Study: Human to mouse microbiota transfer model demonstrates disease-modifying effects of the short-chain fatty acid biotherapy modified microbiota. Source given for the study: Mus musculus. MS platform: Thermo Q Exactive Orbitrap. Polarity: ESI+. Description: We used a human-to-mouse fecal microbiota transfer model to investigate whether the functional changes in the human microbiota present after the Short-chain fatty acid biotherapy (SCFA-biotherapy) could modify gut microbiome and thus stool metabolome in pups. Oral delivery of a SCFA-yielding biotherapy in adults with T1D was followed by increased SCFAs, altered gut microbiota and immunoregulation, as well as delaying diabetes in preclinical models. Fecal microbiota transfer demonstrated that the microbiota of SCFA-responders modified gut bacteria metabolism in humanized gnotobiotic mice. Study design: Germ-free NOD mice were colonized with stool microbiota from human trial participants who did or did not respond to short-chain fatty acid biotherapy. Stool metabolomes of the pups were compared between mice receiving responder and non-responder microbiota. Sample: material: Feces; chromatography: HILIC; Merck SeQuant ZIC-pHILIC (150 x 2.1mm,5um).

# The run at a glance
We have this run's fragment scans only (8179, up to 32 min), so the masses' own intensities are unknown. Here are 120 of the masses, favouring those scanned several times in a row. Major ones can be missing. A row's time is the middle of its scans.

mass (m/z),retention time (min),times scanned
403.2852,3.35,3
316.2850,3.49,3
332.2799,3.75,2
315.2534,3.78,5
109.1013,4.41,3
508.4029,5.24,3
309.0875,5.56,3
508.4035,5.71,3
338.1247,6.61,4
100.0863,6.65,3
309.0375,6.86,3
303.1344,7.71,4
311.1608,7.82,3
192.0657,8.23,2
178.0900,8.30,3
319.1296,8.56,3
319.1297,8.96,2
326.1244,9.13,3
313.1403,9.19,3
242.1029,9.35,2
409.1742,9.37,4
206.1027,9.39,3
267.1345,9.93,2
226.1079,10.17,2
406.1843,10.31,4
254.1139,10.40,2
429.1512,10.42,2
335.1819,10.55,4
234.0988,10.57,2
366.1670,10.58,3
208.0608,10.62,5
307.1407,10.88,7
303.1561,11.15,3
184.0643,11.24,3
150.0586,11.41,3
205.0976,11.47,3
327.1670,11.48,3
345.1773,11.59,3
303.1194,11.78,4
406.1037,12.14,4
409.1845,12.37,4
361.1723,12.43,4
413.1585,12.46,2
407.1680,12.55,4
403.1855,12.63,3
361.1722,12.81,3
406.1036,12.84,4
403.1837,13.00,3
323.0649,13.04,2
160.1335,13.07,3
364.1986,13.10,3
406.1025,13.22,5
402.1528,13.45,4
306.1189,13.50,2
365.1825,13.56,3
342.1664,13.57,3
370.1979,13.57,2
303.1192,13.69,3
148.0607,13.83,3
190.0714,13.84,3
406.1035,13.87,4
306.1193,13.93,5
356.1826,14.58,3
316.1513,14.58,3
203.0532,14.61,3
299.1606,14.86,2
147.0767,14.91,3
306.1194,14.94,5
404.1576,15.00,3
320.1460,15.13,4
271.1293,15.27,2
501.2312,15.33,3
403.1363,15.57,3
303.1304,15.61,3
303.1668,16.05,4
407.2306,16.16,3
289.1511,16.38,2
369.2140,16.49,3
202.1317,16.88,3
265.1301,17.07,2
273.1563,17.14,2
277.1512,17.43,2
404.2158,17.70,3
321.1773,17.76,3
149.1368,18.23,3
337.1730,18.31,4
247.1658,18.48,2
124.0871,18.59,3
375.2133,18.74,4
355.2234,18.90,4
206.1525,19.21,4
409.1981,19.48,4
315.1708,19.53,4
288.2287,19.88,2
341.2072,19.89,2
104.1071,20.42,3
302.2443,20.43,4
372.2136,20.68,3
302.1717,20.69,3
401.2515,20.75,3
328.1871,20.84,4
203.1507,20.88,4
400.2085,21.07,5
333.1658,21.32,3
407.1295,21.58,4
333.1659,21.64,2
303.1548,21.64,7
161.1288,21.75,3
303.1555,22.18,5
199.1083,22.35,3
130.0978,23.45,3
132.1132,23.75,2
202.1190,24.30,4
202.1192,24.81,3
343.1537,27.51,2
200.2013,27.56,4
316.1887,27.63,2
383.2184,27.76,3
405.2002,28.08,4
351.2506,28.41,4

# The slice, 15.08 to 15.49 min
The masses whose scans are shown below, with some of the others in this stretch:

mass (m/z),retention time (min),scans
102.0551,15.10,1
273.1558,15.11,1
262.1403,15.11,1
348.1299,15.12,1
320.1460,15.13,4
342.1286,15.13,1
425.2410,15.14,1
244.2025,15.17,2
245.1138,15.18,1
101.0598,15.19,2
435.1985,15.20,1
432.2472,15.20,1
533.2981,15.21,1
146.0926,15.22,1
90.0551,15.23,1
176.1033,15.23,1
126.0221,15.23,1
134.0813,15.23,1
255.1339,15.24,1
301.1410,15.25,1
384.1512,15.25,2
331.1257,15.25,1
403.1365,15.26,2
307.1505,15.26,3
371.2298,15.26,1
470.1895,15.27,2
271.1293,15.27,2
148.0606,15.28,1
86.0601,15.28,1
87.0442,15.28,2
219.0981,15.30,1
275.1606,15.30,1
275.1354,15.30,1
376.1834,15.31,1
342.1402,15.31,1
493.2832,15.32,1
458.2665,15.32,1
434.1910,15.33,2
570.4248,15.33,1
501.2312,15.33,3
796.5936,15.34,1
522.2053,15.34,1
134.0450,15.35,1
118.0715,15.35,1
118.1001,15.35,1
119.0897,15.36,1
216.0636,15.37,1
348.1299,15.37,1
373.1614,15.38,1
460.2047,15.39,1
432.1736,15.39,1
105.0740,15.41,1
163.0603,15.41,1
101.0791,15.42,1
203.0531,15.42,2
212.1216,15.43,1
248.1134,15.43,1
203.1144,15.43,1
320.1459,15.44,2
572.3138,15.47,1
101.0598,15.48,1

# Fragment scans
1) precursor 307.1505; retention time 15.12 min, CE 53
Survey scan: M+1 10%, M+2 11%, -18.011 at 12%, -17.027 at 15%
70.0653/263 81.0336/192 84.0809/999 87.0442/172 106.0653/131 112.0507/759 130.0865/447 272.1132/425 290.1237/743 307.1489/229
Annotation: Likely formula C12H22N2O7 ([M+H]+, ion C12H23N2O7+).
Peak assignments: 70.0653 = C4H8N+; 81.0336 = C5H5O+; 84.0809 = C5H10N+; 87.0442 = C4H7O2+; 106.0653 = C7H8N+; 130.0865 = C6H12NO2+; 272.1132 = C12H18NO6+ loss of H2O + NH3; 290.1237 = C12H20NO7+ loss of NH3; 307.1489 = C12H23N2O7+ (precursor)

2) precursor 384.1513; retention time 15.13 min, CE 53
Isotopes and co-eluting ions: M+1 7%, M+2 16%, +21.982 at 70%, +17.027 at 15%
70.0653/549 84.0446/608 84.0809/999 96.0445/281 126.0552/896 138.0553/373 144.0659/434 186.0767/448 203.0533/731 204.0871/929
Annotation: [M+H]+ of C14H25NO11; a weak lead is Gal.beta.1-4GlcNAc, CC(=O)NC1C(O)OC(CO)C(OC2OC(CO)C(O)C(O)C2O)C1O or something close to it. Class: Organooxygen compounds.
Peak assignments: 70.0653 = C4H8N+; 84.0446 = C4H6NO+; 84.0809 = C5H10N+; 96.0445 = C5H6NO+; 126.0552 = C6H8NO2+; 138.0553 = C7H8NO2+; 144.0659 = C6H10NO3+; 186.0767 = C8H12NO4+; 204.0871 = C8H14NO5+

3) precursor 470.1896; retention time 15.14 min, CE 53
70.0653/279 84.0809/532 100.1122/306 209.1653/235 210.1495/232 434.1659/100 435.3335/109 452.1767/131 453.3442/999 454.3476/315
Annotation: Small ions: 100.1122 C6H14N+, 84.0809 C5H10N+, 70.0653 C4H8N+. The spectrum may be mixed.

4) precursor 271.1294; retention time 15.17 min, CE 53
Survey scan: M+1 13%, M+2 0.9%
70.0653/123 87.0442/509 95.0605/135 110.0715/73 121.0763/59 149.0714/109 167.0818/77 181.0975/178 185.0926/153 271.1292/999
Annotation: Ranked ion formulas (unconfirmed): C12H19N2O5+ 0.73. If right, neutral C12H18N2O5, [M+H]+. If C12H19N2O5+: fragment formulas: 185.0926 C8H13N2O3+, 181.0975 C9H13N2O2+, 167.0818 C8H11N2O2+, 149.0714 C8H9N2O+, 121.0763 C7H9N2+, 95.0605 C5H7N2+, 87.0442 C4H7O2+, 70.0653 C4H8N+.

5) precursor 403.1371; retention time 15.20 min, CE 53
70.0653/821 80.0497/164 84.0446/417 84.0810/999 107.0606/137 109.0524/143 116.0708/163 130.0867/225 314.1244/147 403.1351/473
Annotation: Ranked ion formulas (unconfirmed): C17H19N6O6+ 0.57. If right, neutral C17H18N6O6, [M+H]+. If C17H19N6O6+: fragment formulas: 314.1244 C15H16N5O3+, 130.0867 C6H12NO2+, 116.0708 C5H10NO2+, 107.0606 C6H7N2+, 84.0810 C5H10N+, 84.0446 C4H6NO+, 80.0497 C5H6N+, 70.0653 C4H8N+. The spectrum may be mixed.

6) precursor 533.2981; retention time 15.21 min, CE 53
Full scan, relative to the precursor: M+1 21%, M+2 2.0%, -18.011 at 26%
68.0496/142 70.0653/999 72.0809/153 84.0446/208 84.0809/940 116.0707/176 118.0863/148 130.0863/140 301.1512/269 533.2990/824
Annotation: Ranked ion formulas (unconfirmed): C27H41N4O7+ 0.49. Small ions: 130.0863 C6H12NO2+, 118.0863 C5H12NO2+, 116.0707 C5H10NO2+, 84.0809 C5H10N+, 84.0446 C4H6NO+, 72.0809 C4H10N+, 70.0653 C4H8N+, 68.0496 C4H6N+.

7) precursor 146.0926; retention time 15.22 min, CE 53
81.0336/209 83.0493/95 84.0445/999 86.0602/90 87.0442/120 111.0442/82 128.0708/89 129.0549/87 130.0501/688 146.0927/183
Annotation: Likely formula C5H11N3O2 ([M+H]+, ion C5H12N3O2+). Class: Carboxylic acids and derivatives.
Peak assignments: 84.0445 = C4H6NO+ loss of CH6N2O; 86.0602 = C4H8NO+ loss of CH4N2O; 87.0442 = C4H7O2+ loss of CH5N3; 146.0927 = C5H12N3O2+ (precursor)
Structure candidates for C5H11N3O2 [M+H]+, most likely first: 4-guanidinobutanoic acid, NC(N)=NCCCC(=O)O (0.37); not listed (0.63)

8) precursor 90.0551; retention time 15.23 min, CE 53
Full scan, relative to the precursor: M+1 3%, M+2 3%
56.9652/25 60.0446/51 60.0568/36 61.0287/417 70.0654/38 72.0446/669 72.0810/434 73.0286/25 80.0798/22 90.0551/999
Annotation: Ion formula probably C3H8NO2+. Possibly formed in the source.
Peak assignments: 60.0446 = C2H6NO+ loss of CH2O; 61.0287 = C2H5O2+ loss of CH3N; 72.0446 = C3H6NO+ loss of H2O; 90.0551 = C3H8NO2+ (precursor)

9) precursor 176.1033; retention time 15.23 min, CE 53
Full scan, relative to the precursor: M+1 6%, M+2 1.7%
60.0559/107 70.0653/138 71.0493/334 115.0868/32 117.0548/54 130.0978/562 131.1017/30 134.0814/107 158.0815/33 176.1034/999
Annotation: [M+H]+ of C6H13N3O3; best candidate, uncertain: 5-Guanidino-2-hydroxypentanoic acid, N=C(N)NCCCC(O)C(=O)O.
Peak assignments: 70.0653 = C4H8N+; 71.0493 = C4H7O+; 115.0868 = C5H11N2O+ loss of CH3NO2; 117.0548 = C5H9O3+ loss of CH5N3; 130.0978 = C5H12N3O+ loss of CH2O2; 134.0814 = C5H12NO3+ loss of CH2N2; 176.1034 = C6H14N3O3+ (precursor)
Structure candidates for C6H13N3O3 [M+H]+, most likely first: 5-Guanidino-2-hydroxypentanoic acid, N=C(N)NCCCC(O)C(=O)O (0.61); not listed (0.39)

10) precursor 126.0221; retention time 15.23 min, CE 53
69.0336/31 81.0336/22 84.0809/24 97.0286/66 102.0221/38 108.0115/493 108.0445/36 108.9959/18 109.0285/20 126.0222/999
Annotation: Taurine, NCCS(=O)(=O)O; C2H7NO3S, [M+H]+. No standard was run. Class: Organic sulfonic acids and derivatives.
Peak assignments: 108.0115 = C2H6NO2S+ loss of H2O; 126.0222 = C2H8NO3S+ (precursor)
Structure candidates for C2H7NO3S [M+H]+, most likely first: Taurine, NCCS(=O)(=O)O (0.92); not listed (0.08)

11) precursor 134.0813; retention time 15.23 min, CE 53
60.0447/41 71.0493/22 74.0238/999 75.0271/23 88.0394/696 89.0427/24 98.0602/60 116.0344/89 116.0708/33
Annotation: Ion formula C5H12NO3+; adduct and structure open. Possibly formed in the source.
Peak assignments: 60.0447 = C2H6NO+ loss of C3H6O2; 74.0238 = C2H4NO2+ loss of C3H8O; 88.0394 = C3H6NO2+ loss of C2H6O; 98.0602 = C5H8NO+ loss of 2 H2O

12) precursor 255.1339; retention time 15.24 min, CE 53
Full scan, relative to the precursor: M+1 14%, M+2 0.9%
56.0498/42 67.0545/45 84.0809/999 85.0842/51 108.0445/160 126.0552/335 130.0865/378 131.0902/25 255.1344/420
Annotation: Likely formula C12H18N2O4 ([M+H]+, ion C12H19N2O4+). Class: Carboxylic acids and derivatives.
Peak assignments: 56.0498 = C3H6N+; 67.0545 = C5H7+; 84.0809 = C5H10N+; 108.0445 = C6H6NO+; 126.0552 = C6H8NO2+; 130.0865 = C6H12NO2+; 255.1344 = C12H19N2O4+ (precursor)
Structure candidates, most likely first: NC(CCCC[n+]1cc(O)cc(CO)c1)C(=O)O as [M]+ (0.12); Pyridosine, Cc1cc(=O)c(O)cn1CCCCC(N)C(=O)O as [M+H]+ (0.10); Cc1c(O)c(=O)ccn1CCCCC(N)C(=O)O as [M+H]+ (0.04); not listed (0.74)

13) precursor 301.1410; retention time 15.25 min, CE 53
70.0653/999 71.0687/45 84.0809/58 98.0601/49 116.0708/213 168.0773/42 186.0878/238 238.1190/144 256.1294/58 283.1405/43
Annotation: Small ions: 116.0708 C5H10NO2+, 84.0809 C5H10N+, 70.0653 C4H8N+. The spectrum may be mixed.

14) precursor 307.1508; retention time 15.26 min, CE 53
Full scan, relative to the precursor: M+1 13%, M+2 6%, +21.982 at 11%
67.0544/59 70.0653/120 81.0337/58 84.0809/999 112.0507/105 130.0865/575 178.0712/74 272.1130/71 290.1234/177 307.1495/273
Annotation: Likely formula C12H22N2O7 ([M+H]+, ion C12H23N2O7+). Class: Carboxylic acids and derivatives.
Peak assignments: 67.0544 = C5H7+; 70.0653 = C4H8N+; 81.0337 = C5H5O+; 84.0809 = C5H10N+; 130.0865 = C6H12NO2+; 178.0712 = C6H12NO5+; 272.1130 = C12H18NO6+ loss of H2O + NH3; 290.1234 = C12H20NO7+ loss of NH3; 307.1495 = C12H23N2O7+ (precursor)

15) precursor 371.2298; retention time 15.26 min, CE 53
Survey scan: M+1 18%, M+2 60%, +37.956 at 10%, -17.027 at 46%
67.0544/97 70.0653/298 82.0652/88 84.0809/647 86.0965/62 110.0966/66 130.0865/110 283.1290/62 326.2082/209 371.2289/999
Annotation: Ion formula probably C17H31N4O5+. This spectrum alone may not be enough to confirm it.
Peak assignments: 67.0544 = C5H7+; 70.0653 = C4H8N+; 82.0652 = C5H8N+; 84.0809 = C5H10N+; 86.0965 = C5H12N+; 110.0966 = C7H12N+; 130.0865 = C6H12NO2+; 283.1290 = C13H19N2O5+ loss of C4H12N2; 326.2082 = C16H28N3O4+ loss of CH3NO; 371.2289 = C17H31N4O5+ (precursor)
Structure candidates, most likely first: Glu-Lys-Leu, CC(C)CC(NC(=O)C(CCCCN)NC(=O)C(N)CCC(=O)O)C(=O)O as [M+H-H2O]+ (0.04); CC(C)CC(NC(=O)C(CCCCN)NC(=O)C1CCC(=O)N1)C(=O)O as [M+H]+ (in silico) (0.03); Glu-Lys-Ile, CCC(C)C(NC(=O)C(CCCCN)NC(=O)C(N)CCC(=O)O)C(=O)O as [M+H-H2O]+ (0.03); not listed (0.90)

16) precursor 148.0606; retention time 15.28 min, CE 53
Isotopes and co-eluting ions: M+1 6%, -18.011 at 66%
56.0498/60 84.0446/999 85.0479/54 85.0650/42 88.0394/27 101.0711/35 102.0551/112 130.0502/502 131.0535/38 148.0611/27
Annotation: Neutral formula C5H9NO4 ([M+H]+); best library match glutamic acid, SMILES NC(CCC(=O)O)C(=O)O. Class: Organic acids and derivatives > Carboxylic acids and derivatives.
Peak assignments: 56.0498 = C3H6N+ loss of C2H4O4; 84.0446 = C4H6NO+ loss of CH2O2 + H2O; 102.0551 = C4H8NO2+ loss of CH2O2; 130.0502 = C5H8NO3+ loss of H2O; 148.0611 = C5H10NO4+ (precursor)

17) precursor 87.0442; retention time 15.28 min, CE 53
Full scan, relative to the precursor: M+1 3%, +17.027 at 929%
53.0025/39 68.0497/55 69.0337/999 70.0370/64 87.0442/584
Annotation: Likely formula C4H6O2 ([M+H]+, ion C4H7O2+).
Peak assignments: 69.0337 = C4H5O+ loss of H2O; 87.0442 = C4H7O2+ (precursor)
Structure candidates for C4H6O2 [M+H]+, most likely first: Crotonic acid, CC=CC(=O)O (0.06); gamma-Butyrolactone, O=C1CCCO1 (0.06); beta-Butyrolactone, CC1CC(=O)O1 (0.05); Cyclopropane carboxylic acid, O=C(O)C1CC1 (0.04); not listed (0.79)

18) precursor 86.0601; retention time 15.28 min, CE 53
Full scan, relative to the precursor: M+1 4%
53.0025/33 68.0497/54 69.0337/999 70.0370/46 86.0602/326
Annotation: Ion formula C4H8NO+; adduct and structure open.
Peak assignments: 68.0497 = C4H6N+ loss of H2O; 69.0337 = C4H5O+ loss of NH3; 86.0602 = C4H8NO+ (precursor)

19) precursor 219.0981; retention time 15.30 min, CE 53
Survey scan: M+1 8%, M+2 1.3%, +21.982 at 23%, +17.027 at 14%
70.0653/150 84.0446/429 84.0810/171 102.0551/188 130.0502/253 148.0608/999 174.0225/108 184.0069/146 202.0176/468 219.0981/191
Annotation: [M+H]+ of C8H14N2O5; a weak lead is Alanine glutamate, CC(N)C(=O)NC(CCC(=O)O)C(=O)O or something close to it. Class: Carboxylic acids and derivatives.
Peak assignments: 70.0653 = C4H8N+; 84.0446 = C4H6NO+; 84.0810 = C5H10N+; 102.0551 = C4H8NO2+; 130.0502 = C5H8NO3+ loss of C3H7NO2; 148.0608 = C5H10NO4+ loss of C3H5NO; 219.0981 = C8H15N2O5+ (precursor)

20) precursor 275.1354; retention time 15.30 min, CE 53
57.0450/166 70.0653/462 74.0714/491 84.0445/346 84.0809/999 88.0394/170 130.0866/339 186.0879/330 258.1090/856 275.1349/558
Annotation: Likely formula C10H18N4O5 ([M+H]+, ion C10H19N4O5+). The spectrum may be mixed.
Peak assignments: 57.0450 = C2H5N2+; 70.0653 = C4H8N+; 84.0445 = C4H6NO+; 84.0809 = C5H10N+; 88.0394 = C3H6NO2+; 130.0866 = C6H12NO2+; 186.0879 = C7H12N3O3+ loss of C3H7NO2; 258.1090 = C10H16N3O5+ loss of NH3; 275.1349 = C10H19N4O5+ (precursor)

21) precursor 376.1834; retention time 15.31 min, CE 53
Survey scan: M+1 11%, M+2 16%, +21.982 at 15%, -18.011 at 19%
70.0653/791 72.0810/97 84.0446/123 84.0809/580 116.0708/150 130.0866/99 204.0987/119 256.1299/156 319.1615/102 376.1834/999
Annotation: Ion formula probably C14H26N5O7+.
Peak assignments: 70.0653 = C4H8N+; 72.0810 = C4H10N+; 84.0446 = C4H6NO+; 84.0809 = C5H10N+; 116.0708 = C5H10NO2+; 130.0866 = C6H12NO2+; 204.0987 = C7H14N3O4+; 256.1299 = C11H18N3O4+; 319.1615 = C12H23N4O6+ loss of C2H3NO; 376.1834 = C14H26N5O7+ (precursor)

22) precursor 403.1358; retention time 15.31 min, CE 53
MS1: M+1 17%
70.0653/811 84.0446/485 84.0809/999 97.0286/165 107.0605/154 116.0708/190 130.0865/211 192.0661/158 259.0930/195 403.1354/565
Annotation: Formula only (level 4): C16H22N2O10, [M+H]+.
Peak assignments: 70.0653 = C4H8N+; 84.0446 = C4H6NO+; 84.0809 = C5H10N+; 97.0286 = C5H5O2+; 107.0605 = C6H7N2+; 116.0708 = C5H10NO2+; 130.0865 = C6H12NO2+; 192.0661 = C10H10NO3+; 259.0930 = C10H15N2O6+; 403.1354 = C16H23N2O10+ (precursor)

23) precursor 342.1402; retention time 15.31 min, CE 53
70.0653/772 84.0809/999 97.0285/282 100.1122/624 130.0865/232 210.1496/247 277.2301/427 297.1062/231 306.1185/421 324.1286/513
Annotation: Likely formula C12H23NO10 ([M+H]+, ion C12H24NO10+).
Peak assignments: 70.0653 = C4H8N+; 84.0809 = C5H10N+; 97.0285 = C5H5O2+; 100.1122 = C6H14N+; 130.0865 = C6H12NO2+; 306.1185 = C12H20NO8+ loss of 2 H2O; 324.1286 = C12H22NO9+ loss of H2O

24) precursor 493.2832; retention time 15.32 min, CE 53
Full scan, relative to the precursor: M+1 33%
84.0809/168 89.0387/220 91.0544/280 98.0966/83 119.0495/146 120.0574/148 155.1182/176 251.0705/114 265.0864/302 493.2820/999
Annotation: Likely formula C28H36N4O4 ([M+H]+, ion C28H37N4O4+).
Peak assignments: 84.0809 = C5H10N+; 89.0387 = C7H5+; 91.0544 = C7H7+; 98.0966 = C6H12N+; 119.0495 = C8H7O+; 120.0574 = C8H8O+•; 155.1182 = C8H15N2O+; 251.0705 = C16H11O3+; 265.0864 = C17H13O3+; 493.2820 = C28H37N4O4+ (precursor)
Structure candidates for C28H36N4O4 [M+H]+, most likely first: O=C1C2c3cc(ccc3OC2c2ccc(O)cc2)C2CC(O)=NCCCN1CCCCNCCCN2 (0.10); O=C1CC2NCCCNCCCCN(CCCN1)C(=O)C=Cc1ccc(O)c(c1)Oc1ccc2cc1 (0.04); not listed (0.86)

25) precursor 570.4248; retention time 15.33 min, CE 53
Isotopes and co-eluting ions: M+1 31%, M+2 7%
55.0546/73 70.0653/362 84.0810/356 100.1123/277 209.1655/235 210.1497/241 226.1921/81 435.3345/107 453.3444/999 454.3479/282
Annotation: Small ions: 100.1123 C6H14N+, 84.0810 C5H10N+, 70.0653 C4H8N+, 55.0546 C4H7+.

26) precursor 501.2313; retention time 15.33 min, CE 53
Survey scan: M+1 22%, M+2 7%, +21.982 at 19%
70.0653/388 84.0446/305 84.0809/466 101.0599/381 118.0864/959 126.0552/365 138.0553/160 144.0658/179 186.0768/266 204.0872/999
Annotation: Small ions: 144.0658 C6H10NO3+, 138.0553 C7H8NO2+, 126.0552 C6H8NO2+, 118.0864 C5H12NO2+, 101.0599 C5H9O2+, 84.0809 C5H10N+, 84.0446 C4H6NO+, 70.0653 C4H8N+.

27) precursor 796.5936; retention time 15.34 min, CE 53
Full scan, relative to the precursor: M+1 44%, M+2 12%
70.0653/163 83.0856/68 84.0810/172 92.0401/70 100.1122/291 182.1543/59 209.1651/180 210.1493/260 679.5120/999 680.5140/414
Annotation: Small ions: 100.1122 C6H14N+, 84.0810 C5H10N+, 83.0856 C6H11+, 70.0653 C4H8N+.

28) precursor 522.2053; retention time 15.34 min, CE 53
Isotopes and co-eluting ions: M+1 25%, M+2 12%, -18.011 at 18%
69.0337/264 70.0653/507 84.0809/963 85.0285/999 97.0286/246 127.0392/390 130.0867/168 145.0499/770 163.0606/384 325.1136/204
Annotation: Ion formula probably C18H36NO16+. Class: Organooxygen compounds.
Peak assignments: 69.0337 = C4H5O+; 85.0285 = C4H5O2+; 97.0286 = C5H5O2+; 127.0392 = C6H7O3+; 145.0499 = C6H9O4+; 163.0606 = C6H11O5+; 325.1136 = C12H21O10+

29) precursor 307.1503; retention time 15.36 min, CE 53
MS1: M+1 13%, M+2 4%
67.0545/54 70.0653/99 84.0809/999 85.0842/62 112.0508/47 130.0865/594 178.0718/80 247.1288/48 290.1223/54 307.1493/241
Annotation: Likely formula C12H22N2O7 ([M+H]+, ion C12H23N2O7+). Class: Carboxylic acids and derivatives.
Peak assignments: 67.0545 = C5H7+; 70.0653 = C4H8N+; 84.0809 = C5H10N+; 130.0865 = C6H12NO2+; 178.0718 = C6H12NO5+; 247.1288 = C10H19N2O5+ loss of C2H4O2; 307.1493 = C12H23N2O7+ (precursor)

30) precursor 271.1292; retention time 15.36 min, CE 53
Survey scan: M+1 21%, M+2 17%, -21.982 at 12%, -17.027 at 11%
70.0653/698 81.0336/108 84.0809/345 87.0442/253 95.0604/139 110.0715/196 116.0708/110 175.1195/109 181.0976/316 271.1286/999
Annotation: Ranked ion formulas (unconfirmed): C12H19N2O5+ 0.55. If right, neutral C12H18N2O5, [M+H]+. If C12H19N2O5+: fragment formulas: 181.0976 C9H13N2O2+, 116.0708 C5H10NO2+, 95.0604 C5H7N2+, 87.0442 C4H7O2+, 84.0809 C5H10N+, 81.0336 C5H5O+, 70.0653 C4H8N+.

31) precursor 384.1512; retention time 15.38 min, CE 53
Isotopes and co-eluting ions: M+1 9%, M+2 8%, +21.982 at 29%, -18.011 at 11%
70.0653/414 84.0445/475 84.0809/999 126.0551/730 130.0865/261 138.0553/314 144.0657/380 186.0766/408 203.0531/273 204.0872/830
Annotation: [M+H]+ of C14H25NO11; a weak lead is Gal.beta.1-4GlcNAc, CC(=O)NC1C(O)OC(CO)C(OC2OC(CO)C(O)C(O)C2O)C1O or something close to it. Class: Organooxygen compounds.
Peak assignments: 70.0653 = C4H8N+; 84.0445 = C4H6NO+; 84.0809 = C5H10N+; 126.0551 = C6H8NO2+; 130.0865 = C6H12NO2+; 138.0553 = C7H8NO2+; 144.0657 = C6H10NO3+; 186.0766 = C8H12NO4+; 204.0872 = C8H14NO5+

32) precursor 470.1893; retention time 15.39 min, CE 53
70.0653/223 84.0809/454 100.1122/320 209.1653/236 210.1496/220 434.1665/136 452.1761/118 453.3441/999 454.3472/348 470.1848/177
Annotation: Small ions: 100.1122 C6H14N+, 84.0809 C5H10N+, 70.0653 C4H8N+. The spectrum may be mixed.

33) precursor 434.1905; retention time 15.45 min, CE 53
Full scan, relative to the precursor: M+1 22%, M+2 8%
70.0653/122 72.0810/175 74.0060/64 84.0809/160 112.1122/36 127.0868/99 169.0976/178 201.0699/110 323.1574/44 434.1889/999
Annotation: Ion formula probably C17H32N5O4S2+.
Peak assignments: 70.0653 = C4H8N+; 72.0810 = C4H10N+; 74.0060 = C2H4NS+; 84.0809 = C5H10N+; 112.1122 = C7H14N+; 127.0868 = C6H11N2O+; 169.0976 = C8H13N2O2+; 323.1574 = C12H27N4O2S2+; 434.1889 = C17H32N5O4S2+ (precursor)

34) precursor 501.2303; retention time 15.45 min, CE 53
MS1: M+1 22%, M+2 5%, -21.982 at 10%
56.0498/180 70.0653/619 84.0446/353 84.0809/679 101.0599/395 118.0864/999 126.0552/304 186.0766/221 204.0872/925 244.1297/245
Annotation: Ranked ion formulas (unconfirmed): C19H37N2O13+ 0.63. If C19H37N2O13+: assigned ions: 204.0872 C8H14NO5+, 186.0766 C8H12NO4+, 126.0552 C6H8NO2+, 118.0864 C5H12NO2+, 101.0599 C5H9O2+, 84.0809 C5H10N+, 84.0446 C4H6NO+, 70.0653 C4H8N+, 56.0498 C3H6N+.

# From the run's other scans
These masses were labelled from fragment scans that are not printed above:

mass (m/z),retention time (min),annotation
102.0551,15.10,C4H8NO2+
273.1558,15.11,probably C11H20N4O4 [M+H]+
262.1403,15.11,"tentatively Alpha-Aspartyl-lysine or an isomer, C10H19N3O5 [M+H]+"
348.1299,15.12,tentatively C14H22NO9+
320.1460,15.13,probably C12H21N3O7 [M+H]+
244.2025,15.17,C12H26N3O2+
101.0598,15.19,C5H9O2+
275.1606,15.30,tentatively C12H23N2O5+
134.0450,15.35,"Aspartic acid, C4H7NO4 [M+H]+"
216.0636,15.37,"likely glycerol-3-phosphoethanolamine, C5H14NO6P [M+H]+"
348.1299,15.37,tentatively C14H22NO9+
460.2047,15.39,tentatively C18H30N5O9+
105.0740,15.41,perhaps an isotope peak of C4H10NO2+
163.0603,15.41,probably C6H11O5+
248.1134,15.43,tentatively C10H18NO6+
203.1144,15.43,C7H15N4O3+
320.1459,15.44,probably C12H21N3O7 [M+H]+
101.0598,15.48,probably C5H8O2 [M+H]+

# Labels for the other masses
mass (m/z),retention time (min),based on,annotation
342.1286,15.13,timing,probably [M+Na]+ of the molecule that gives 320.1460 (C12H21N3O7)
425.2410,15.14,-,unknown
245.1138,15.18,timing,probably [M+H-NH3]+ of the molecule that gives 262.1403 (tentatively Alpha-Aspartyl-lysine or an isomer)
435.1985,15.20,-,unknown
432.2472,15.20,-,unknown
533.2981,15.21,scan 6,unknown
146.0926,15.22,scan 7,probably C5H11N3O2 [M+H]+
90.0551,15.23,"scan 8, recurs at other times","tentatively C3H8NO2+ (perhaps background, or a peak's tail)"
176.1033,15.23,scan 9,"tentatively 5-Guanidino-2-hydroxypentanoic acid, C6H13N3O3 [M+H]+"
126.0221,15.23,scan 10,"Taurine, C2H7NO3S [M+H]+"
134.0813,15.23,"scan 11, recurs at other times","C5H12NO3+ (perhaps background, or a peak's tail)"
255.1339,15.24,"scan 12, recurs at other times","probably C12H18N2O4 [M+H]+ (perhaps background, or a peak's tail)"
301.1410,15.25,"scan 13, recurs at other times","unknown (perhaps background, or a peak's tail)"
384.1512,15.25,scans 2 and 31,"tentatively Gal.beta.1-4GlcNAc or an isomer, C14H25NO11 [M+H]+"
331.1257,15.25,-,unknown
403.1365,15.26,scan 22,probably C16H22N2O10 [M+H]+
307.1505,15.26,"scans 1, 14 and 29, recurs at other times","probably C12H22N2O7 [M+H]+ (perhaps background, or a peak's tail)"
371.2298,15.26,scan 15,tentatively C17H31N4O5+
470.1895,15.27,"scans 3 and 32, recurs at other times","unknown (perhaps background, or a peak's tail)"
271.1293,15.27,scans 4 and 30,unknown
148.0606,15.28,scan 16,"putatively glutamic acid, C5H9NO4 [M+H]+"
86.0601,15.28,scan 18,C4H8NO+
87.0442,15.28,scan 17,probably C4H6O2 [M+H]+
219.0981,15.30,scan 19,"tentatively Alanine glutamate or an isomer, C8H14N2O5 [M+H]+"
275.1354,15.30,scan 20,probably C10H18N4O5 [M+H]+ (the spectrum may be mixed)
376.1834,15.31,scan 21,tentatively C14H26N5O7+
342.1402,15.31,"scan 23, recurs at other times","probably C12H23NO10 [M+H]+ (perhaps background, or a peak's tail)"
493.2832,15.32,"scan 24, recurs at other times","probably C28H36N4O4 [M+H]+ (perhaps background, or a peak's tail)"
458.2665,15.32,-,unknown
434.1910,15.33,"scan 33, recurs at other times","tentatively C17H32N5O4S2+ (perhaps background, or a peak's tail)"
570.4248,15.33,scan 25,unknown
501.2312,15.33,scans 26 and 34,unknown
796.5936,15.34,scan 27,unknown
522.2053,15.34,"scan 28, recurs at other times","tentatively C18H36NO16+ (perhaps background, or a peak's tail)"
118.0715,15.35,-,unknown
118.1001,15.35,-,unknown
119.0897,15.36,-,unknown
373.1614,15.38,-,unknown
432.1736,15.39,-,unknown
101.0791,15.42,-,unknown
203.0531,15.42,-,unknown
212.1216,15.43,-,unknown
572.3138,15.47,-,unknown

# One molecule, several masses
- At 15.11 min, 2 masses probably come from one molecule, tentatively Alpha-Aspartyl-lysine or an isomer (C10H19N3O5): 262.1403 [M+H]+ and 245.1138 [M+H-NH3]+.
- At 15.13 min, 2 masses probably come from one molecule, C12H21N3O7: 320.1460 [M+H]+ and 342.1286 [M+Na]+.